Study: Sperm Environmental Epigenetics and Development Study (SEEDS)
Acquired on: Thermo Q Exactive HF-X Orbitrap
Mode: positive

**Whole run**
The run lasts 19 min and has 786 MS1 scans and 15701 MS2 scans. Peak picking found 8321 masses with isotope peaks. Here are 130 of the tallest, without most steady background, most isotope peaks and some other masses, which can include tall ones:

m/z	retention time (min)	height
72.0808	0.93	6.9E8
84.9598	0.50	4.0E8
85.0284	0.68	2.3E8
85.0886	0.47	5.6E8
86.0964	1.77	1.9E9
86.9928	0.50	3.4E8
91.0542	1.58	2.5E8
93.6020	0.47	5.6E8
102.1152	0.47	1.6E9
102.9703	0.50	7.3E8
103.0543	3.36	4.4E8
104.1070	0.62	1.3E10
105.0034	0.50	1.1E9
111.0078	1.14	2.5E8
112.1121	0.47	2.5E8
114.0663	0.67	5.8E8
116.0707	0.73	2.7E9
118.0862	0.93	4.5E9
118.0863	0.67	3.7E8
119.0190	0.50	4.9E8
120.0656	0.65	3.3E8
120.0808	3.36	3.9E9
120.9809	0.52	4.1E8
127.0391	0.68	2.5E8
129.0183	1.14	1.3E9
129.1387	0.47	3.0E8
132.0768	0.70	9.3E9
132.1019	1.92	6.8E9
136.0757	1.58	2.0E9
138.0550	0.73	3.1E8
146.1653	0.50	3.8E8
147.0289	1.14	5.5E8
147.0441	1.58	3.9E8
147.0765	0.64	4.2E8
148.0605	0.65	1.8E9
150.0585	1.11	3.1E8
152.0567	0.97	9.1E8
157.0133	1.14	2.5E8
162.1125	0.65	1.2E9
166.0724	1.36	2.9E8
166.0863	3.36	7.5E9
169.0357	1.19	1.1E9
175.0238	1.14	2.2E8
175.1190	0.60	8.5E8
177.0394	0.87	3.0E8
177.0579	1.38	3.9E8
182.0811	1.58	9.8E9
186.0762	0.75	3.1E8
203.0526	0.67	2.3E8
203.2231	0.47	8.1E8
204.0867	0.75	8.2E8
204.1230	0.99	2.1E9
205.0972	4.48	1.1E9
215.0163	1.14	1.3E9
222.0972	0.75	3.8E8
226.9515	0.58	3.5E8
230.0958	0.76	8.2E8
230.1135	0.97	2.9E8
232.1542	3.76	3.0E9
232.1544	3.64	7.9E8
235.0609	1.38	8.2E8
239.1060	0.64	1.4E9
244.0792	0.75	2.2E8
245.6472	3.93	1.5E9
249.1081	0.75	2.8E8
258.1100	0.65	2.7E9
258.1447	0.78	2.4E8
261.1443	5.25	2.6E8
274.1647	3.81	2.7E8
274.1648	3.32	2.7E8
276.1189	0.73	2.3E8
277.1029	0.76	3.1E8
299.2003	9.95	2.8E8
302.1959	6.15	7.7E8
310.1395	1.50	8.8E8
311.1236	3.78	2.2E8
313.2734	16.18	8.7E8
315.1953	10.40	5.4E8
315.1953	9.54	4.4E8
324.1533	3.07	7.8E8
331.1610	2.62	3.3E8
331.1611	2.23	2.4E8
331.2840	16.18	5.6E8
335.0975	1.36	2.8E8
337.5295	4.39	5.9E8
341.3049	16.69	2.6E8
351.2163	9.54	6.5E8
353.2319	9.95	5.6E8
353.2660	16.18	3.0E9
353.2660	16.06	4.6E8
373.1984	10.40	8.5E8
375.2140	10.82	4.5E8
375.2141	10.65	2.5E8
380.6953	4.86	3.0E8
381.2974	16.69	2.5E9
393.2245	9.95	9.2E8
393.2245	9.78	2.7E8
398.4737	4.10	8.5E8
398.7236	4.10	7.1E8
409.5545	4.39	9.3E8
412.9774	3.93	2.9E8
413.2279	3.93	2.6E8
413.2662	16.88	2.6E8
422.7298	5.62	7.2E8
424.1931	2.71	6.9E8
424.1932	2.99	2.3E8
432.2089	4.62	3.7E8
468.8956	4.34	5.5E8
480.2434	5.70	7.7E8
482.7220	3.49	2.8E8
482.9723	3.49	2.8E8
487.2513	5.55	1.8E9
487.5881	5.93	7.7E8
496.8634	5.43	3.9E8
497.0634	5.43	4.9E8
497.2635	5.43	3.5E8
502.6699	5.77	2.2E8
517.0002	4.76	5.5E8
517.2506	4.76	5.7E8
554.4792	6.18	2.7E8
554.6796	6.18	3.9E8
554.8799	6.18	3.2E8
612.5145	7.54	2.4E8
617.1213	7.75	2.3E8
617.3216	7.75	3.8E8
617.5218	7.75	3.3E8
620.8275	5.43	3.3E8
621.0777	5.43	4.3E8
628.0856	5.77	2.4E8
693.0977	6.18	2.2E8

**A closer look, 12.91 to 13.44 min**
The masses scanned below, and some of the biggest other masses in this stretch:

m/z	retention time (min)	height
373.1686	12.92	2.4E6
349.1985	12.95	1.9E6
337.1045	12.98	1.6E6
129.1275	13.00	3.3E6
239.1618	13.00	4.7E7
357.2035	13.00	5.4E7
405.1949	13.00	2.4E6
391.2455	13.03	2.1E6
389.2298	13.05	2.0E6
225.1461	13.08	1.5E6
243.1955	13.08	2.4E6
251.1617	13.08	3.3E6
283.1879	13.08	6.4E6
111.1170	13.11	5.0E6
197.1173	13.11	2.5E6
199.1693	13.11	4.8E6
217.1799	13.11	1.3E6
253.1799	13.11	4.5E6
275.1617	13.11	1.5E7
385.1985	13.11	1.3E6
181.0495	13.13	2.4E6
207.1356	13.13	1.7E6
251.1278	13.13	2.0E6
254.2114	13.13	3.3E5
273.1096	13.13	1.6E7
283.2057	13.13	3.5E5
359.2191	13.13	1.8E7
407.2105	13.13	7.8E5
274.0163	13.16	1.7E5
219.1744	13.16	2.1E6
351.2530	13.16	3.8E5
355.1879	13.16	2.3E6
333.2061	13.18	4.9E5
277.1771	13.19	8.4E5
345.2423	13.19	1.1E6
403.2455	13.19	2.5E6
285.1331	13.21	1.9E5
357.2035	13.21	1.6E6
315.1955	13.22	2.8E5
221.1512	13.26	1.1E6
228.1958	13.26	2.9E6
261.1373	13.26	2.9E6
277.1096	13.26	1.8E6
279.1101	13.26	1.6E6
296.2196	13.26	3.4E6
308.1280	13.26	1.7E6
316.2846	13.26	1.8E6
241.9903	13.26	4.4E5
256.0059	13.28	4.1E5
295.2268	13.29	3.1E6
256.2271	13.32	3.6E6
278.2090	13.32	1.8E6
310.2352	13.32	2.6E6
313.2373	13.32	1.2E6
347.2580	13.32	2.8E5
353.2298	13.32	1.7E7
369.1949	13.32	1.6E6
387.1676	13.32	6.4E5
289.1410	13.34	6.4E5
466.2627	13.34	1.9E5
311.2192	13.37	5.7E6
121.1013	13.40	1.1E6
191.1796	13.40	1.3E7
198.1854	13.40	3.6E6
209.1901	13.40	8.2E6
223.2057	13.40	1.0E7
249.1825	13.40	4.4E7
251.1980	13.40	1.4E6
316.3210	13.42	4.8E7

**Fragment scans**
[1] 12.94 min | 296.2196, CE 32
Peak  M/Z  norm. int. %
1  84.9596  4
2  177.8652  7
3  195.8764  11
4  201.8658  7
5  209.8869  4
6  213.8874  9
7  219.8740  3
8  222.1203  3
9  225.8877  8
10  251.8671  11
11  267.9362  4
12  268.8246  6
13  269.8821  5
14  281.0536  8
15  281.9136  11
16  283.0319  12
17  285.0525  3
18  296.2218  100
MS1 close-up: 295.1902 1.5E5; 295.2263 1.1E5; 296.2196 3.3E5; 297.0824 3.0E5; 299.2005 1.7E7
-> Reads as inorganic or metal-containing ion.

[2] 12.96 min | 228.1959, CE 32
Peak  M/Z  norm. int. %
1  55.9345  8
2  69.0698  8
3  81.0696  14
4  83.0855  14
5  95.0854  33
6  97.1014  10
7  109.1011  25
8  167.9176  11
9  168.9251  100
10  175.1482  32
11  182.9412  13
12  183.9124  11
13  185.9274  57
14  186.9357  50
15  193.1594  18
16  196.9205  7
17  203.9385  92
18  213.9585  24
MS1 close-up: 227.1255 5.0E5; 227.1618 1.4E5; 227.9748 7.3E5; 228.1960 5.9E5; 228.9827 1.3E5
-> Tentative composition C13H26NO2+. Some main peaks are unassigned, so the spectrum may be mixed. The spectrum may be mixed.

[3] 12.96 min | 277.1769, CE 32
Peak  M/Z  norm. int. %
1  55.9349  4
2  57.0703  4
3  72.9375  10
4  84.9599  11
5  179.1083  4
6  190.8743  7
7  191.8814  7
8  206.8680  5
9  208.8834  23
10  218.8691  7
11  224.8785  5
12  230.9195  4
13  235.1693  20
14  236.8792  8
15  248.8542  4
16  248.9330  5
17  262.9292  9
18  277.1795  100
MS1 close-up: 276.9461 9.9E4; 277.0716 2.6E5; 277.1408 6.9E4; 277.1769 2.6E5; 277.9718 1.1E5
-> Reads as inorganic or metal-containing ion. The spectrum may be mixed.

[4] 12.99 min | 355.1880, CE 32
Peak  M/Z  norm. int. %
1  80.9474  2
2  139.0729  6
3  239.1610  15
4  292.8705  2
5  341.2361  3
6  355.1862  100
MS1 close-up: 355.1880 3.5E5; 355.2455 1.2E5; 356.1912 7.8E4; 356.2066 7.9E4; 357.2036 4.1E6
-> Tentative composition C20H28NaO4+.
Peaks: 355.1862 C20H28NaO4+ (precursor) | 239.1610 C12H24NaO3+ | 139.0729 C6H12NaO2+

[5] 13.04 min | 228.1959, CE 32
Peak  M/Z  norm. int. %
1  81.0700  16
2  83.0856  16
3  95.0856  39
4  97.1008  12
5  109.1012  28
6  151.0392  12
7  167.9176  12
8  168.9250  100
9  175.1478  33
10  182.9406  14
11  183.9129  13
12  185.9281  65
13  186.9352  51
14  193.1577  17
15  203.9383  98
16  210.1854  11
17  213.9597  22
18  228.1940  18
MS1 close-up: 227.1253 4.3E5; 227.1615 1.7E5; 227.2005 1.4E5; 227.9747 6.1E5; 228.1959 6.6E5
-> Tentative composition C13H26NO2+. This ion alone may not settle the call. Some main peaks are unassigned, so the spectrum may be mixed. The spectrum may be mixed.

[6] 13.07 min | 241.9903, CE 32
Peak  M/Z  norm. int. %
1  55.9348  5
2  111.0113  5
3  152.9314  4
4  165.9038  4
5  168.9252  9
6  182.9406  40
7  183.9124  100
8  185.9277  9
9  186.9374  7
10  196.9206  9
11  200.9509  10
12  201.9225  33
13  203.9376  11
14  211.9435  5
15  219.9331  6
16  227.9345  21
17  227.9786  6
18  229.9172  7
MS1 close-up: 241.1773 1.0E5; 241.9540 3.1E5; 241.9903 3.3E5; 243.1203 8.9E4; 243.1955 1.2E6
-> Reads as inorganic or metal-containing ion.

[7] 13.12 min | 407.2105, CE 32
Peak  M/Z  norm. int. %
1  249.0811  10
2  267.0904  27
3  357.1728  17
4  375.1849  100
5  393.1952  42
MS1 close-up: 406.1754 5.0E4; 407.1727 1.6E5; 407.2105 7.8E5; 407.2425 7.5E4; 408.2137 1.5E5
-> Reads as metal adduct ion.

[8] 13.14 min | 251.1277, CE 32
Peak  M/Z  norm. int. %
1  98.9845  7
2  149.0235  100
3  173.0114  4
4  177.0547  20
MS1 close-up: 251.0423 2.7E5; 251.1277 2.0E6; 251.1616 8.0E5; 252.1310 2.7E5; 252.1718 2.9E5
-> Ion C14H19O4+, likely [M+H]+ of C14H18O4; structure open. Likely class: Benzene and substituted derivatives.
Peaks: 177.0547 C10H9O3+ | 149.0235 C8H5O3+
Candidates for C14H18O4 [M+H]+, with the chance of each: 2-O-butyl 1-O-ethyl benzene-1,2-dicarboxylate, CCCCOC(=O)c1ccccc1C(=O)OCC 0.07 | 1-O-ethyl 2-O-(2-methylpropyl) benzene-1,2-dicarboxylate, CCOC(=O)c1ccccc1C(=O)OCC(C)C 0.04 | other 0.89

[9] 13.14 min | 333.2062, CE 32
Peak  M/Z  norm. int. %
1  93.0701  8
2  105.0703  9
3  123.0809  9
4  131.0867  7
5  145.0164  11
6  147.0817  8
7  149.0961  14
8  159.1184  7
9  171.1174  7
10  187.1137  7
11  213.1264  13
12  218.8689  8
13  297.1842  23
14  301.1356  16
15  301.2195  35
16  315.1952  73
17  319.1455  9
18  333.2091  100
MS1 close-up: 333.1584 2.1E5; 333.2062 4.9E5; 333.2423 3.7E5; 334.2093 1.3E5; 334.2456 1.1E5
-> Precursor loses H2O to 315.1952, 2 H2O to 297.1842. Small ions: 171.1174 C13H15+, 149.0961 C10H13O+, 123.0809 C8H11O+, 105.0703 C8H9+, 93.0701 C7H9+. The spectrum may be mixed.

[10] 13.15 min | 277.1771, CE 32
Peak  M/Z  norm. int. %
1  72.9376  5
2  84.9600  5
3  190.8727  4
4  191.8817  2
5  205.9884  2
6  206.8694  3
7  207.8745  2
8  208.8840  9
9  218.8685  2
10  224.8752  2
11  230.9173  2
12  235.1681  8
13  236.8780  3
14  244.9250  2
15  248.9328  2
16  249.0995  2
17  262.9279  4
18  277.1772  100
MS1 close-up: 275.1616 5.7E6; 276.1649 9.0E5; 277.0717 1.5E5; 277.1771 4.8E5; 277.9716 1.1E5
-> Reads as inorganic or metal-containing ion.

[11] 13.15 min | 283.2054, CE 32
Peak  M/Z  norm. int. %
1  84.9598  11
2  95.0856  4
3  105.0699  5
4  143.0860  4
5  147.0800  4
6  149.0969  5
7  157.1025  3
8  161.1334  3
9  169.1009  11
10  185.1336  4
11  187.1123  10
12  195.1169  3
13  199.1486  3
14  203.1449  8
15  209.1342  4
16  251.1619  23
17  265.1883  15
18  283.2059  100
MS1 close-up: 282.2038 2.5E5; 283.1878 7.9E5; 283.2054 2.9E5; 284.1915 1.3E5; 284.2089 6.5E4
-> Tentative composition C20H27O+. The spectrum may be mixed.

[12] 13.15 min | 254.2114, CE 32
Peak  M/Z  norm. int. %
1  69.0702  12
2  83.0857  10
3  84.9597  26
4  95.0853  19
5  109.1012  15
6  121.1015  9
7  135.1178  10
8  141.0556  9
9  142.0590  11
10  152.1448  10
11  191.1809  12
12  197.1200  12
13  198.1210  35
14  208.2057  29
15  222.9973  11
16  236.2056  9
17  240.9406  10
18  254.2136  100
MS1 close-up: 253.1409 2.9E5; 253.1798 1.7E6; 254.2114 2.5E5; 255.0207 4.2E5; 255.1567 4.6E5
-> Precursor loses CH2O2 to 208.2057. Small ions: 121.1015 C9H13+, 109.1012 C8H13+, 95.0853 C7H11+, 83.0857 C6H11+, 69.0702 C5H9+.

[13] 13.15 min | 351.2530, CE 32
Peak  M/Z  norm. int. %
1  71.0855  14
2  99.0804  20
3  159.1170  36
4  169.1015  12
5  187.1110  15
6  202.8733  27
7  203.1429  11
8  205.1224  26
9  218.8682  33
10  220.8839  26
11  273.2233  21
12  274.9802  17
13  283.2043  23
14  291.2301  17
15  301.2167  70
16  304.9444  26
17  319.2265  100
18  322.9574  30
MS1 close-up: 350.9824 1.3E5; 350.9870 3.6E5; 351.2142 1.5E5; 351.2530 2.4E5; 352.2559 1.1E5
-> Ion formula C21H35O4+; adduct and structure open. A better scan would help confirm this. The spectrum may be mixed.
Peaks: 319.2265 C20H31O3+ | 301.2167 C20H29O2+ | 205.1224 C13H17O2+ | 203.1429 C14H19O+ | 187.1110 C13H15O+ | 169.1015 C13H13+ | 159.1170 C12H15+ | 99.0804 C6H11O+ | 71.0855 C5H11+

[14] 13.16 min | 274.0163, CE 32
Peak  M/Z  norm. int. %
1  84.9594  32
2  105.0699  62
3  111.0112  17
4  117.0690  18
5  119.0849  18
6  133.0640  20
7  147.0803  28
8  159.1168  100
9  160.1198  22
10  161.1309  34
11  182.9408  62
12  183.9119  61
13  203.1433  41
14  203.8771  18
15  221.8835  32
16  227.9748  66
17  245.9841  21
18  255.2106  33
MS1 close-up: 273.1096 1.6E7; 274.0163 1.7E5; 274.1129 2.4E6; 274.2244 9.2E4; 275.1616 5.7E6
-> Reads as inorganic or metal-containing ion. A better scan would help confirm this. The spectrum may be mixed.

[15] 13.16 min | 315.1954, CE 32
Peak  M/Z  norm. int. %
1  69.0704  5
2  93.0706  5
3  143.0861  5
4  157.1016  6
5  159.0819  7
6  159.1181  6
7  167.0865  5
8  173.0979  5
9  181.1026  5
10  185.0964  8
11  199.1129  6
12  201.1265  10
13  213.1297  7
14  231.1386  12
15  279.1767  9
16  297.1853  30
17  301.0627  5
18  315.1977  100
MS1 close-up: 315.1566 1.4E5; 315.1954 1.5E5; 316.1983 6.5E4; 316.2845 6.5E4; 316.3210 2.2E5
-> Precursor loses H2O to 297.1853. Small ions: 157.1016 C12H13+, 143.0861 C11H11+, 69.0704 C5H9+. The spectrum may be mixed.

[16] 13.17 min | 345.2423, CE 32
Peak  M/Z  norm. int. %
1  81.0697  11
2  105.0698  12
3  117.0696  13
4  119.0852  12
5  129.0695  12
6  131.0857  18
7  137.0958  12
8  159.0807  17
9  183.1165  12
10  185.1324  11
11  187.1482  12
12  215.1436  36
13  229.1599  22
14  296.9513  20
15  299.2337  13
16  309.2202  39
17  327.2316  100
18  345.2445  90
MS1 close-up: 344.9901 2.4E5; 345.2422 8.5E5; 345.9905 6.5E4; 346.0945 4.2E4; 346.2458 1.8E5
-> Ion formula C22H33O3+; adduct and structure open.
Peaks: 345.2445 C22H33O3+ (precursor) | 327.2316 C22H31O2+ | 229.1599 C16H21O+ | 215.1436 C15H19O+ | 187.1482 C14H19+ | 185.1324 C14H17+ | 183.1165 C14H15+ | 159.0807 C11H11O+ | 137.0958 C9H13O+ | 131.0857 C10H11+ | 129.0695 C10H9+ | 119.0852 C9H11+ | 117.0696 C9H9+ | 105.0698 C8H9+ | 81.0697 C6H9+

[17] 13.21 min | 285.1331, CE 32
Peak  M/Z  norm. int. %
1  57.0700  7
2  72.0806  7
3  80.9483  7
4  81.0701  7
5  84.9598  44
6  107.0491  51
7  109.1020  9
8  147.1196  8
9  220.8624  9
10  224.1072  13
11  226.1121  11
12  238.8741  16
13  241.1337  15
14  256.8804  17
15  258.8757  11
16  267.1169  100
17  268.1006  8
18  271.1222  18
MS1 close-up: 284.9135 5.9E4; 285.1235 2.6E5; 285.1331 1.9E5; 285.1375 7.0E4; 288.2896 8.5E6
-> Tentative composition C14H21O6+. This ion alone may not settle the call. Some main peaks are unassigned, so the spectrum may be mixed. The spectrum may be mixed.

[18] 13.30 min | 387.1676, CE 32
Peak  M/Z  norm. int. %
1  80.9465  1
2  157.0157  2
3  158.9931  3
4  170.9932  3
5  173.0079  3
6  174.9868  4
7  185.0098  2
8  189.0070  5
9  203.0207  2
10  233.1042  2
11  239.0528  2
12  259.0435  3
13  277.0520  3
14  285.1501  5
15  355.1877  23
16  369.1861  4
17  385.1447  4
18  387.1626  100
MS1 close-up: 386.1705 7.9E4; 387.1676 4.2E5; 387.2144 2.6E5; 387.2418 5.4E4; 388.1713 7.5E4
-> Candidate ion formulas, none certain: C17H28N2O6P+, score 0.11.

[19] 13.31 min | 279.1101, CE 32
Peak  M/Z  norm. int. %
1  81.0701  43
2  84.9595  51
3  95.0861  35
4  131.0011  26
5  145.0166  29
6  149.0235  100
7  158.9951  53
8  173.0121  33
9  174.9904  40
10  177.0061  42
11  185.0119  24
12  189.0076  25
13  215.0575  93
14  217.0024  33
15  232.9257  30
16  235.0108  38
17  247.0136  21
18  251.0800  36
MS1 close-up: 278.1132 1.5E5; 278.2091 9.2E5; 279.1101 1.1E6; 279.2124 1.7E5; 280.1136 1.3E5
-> Precursor loses C2H4 to 251.0800. Small ions: 95.0861 C7H11+, 81.0701 C6H9+.

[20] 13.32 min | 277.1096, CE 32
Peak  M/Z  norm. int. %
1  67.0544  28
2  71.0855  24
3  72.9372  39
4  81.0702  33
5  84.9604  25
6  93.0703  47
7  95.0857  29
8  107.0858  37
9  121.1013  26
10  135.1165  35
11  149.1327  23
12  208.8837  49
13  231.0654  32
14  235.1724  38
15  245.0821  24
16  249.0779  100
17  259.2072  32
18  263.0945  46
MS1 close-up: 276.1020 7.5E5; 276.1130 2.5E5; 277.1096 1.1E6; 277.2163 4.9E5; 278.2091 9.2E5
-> Precursor loses C2H4 to 249.0779. Small ions: 149.1327 C11H17+, 135.1165 C10H15+, 121.1013 C9H13+, 107.0858 C8H11+, 95.0857 C7H11+, 93.0703 C7H9+, 81.0702 C6H9+, 71.0855 C5H11+, 67.0544 C5H7+. The spectrum may be mixed.

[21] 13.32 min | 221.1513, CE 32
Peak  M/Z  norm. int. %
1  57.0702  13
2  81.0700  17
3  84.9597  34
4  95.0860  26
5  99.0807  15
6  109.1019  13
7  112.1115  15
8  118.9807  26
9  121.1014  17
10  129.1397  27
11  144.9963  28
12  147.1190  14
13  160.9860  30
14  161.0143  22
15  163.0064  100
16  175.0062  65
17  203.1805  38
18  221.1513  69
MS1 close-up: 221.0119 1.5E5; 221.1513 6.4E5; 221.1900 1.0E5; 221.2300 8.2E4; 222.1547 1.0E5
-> Small ions: 99.0807 C6H11O+, 95.0860 C7H11+, 81.0700 C6H9+, 57.0702 C4H9+. The spectrum may be mixed.

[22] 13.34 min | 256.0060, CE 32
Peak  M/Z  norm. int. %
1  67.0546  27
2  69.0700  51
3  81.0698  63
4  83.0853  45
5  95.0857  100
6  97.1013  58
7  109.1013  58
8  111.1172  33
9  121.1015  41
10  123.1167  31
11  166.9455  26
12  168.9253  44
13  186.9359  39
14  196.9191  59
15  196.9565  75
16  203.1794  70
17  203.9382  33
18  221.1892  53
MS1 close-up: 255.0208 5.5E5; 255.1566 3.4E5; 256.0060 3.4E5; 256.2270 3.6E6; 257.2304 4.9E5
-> Reads as inorganic or metal-containing ion. A better scan would help confirm this. The spectrum may be mixed.

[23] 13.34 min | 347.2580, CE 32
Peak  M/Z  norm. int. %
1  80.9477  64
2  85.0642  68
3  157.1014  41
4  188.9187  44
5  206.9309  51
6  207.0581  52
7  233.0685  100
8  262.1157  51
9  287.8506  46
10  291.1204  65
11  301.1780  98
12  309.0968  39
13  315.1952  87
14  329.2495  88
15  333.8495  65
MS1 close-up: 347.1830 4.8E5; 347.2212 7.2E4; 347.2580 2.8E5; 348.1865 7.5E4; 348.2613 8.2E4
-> Tentative composition C22H35O3+. The spectrum may be mixed.

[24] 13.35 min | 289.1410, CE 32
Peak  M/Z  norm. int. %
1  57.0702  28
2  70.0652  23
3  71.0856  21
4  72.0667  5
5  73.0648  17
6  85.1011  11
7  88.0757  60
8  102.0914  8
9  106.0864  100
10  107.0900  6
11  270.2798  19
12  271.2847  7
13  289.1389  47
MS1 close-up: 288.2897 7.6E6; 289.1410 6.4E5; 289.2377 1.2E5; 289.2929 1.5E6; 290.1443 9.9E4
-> Small ions: 106.0864 C4H12NO2+, 102.0914 C5H12NO+, 88.0757 C4H10NO+, 85.1011 C6H13+, 73.0648 C4H9O+, 71.0856 C5H11+, 70.0652 C4H8N+, 57.0702 C4H9+. Often a marker: 70.0652 (proline immonium); isomers are possible. The spectrum may be mixed.

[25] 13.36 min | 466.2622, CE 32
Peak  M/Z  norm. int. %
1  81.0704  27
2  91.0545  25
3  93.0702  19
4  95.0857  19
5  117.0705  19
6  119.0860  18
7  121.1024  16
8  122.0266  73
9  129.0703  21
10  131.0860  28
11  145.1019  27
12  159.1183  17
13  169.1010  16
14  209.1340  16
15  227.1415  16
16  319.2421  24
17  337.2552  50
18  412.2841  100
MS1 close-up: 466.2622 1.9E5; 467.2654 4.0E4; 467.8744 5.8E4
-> Small ions: 169.1010 C13H13+, 145.1019 C11H13+, 131.0860 C10H11+, 129.0703 C10H9+, 119.0860 C9H11+, 117.0705 C9H9+, 95.0857 C7H11+, 93.0702 C7H9+, 91.0545 C7H7+, 81.0704 C6H9+. Often a marker: 91.0545 (benzyl or tropylium); isomers are possible.

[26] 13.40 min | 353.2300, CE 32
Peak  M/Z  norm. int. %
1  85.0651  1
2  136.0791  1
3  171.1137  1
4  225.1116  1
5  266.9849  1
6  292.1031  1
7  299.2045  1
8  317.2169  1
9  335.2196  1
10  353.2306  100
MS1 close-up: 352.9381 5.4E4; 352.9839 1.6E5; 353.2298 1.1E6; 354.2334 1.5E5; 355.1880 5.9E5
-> Tentative composition C18H34NaO5+. A better scan would help confirm this.

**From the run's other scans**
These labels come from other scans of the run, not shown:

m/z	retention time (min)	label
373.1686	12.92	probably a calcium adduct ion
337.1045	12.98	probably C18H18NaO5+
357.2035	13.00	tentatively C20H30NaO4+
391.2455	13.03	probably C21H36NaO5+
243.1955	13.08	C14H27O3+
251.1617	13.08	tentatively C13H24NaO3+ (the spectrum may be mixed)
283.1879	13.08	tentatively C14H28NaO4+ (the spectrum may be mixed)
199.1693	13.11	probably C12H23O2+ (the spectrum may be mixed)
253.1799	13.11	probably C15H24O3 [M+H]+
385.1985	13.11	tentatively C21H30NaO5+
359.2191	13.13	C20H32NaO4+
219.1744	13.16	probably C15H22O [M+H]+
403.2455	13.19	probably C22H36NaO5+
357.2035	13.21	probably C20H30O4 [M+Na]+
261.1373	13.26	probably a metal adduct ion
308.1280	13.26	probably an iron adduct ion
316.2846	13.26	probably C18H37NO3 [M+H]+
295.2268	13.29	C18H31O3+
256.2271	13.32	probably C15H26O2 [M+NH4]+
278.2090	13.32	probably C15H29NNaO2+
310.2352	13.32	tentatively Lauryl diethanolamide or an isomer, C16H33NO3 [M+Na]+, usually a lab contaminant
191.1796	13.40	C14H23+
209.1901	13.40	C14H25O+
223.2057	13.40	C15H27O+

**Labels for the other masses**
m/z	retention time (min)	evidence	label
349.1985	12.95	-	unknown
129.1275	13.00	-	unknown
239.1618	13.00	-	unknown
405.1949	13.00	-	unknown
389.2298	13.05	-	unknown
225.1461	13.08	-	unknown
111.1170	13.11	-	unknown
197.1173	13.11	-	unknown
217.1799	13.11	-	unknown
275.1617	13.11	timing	probably [M+Na]+ of the molecule that gives 253.1799 (C15H24O3)
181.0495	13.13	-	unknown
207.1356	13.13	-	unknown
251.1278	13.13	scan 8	probably C14H18O4 [M+H]+
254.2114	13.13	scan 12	unknown
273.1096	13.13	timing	probably [M+Na]+ of the molecule that gives 251.1278 (C14H18O4)
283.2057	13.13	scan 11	tentatively C20H27O+ (the spectrum may be mixed)
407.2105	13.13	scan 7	probably a metal adduct ion
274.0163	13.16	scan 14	probably an inorganic or metal-containing ion
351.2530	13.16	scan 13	probably C21H35O4+ (the spectrum may be mixed)
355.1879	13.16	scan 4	tentatively C20H28NaO4+
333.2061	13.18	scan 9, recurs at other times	unknown (perhaps background, or a peak's tail)
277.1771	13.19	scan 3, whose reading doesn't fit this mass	unknown
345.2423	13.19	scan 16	C22H33O3+
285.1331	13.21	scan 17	tentatively C14H21O6+ (the spectrum may be mixed)
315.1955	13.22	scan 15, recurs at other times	unknown (perhaps background, or a peak's tail)
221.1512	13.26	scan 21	unknown
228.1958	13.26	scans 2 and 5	tentatively C13H26NO2+ (the spectrum may be mixed)
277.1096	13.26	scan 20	unknown
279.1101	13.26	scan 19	unknown
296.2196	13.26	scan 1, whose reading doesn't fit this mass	unknown
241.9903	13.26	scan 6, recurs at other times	probably an inorganic or metal-containing ion (perhaps background, or a peak's tail)
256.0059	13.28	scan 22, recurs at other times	probably an inorganic or metal-containing ion (perhaps background, or a peak's tail)
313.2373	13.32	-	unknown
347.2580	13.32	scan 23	tentatively C22H35O3+ (the spectrum may be mixed)
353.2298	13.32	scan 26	tentatively C18H34NaO5+
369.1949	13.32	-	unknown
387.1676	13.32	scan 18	unknown
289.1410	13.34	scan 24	unknown
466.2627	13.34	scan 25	unknown
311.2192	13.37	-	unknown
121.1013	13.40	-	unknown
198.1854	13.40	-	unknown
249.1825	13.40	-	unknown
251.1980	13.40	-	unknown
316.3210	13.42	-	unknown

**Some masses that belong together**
- At 13.11 min, 2 masses probably come from one molecule, C15H24O3: 253.1799 [M+H]+ and 275.1617 [M+Na]+.
- At 13.13 min, 2 masses probably come from one molecule, C14H18O4: 251.1278 [M+H]+ and 273.1096 [M+Na]+.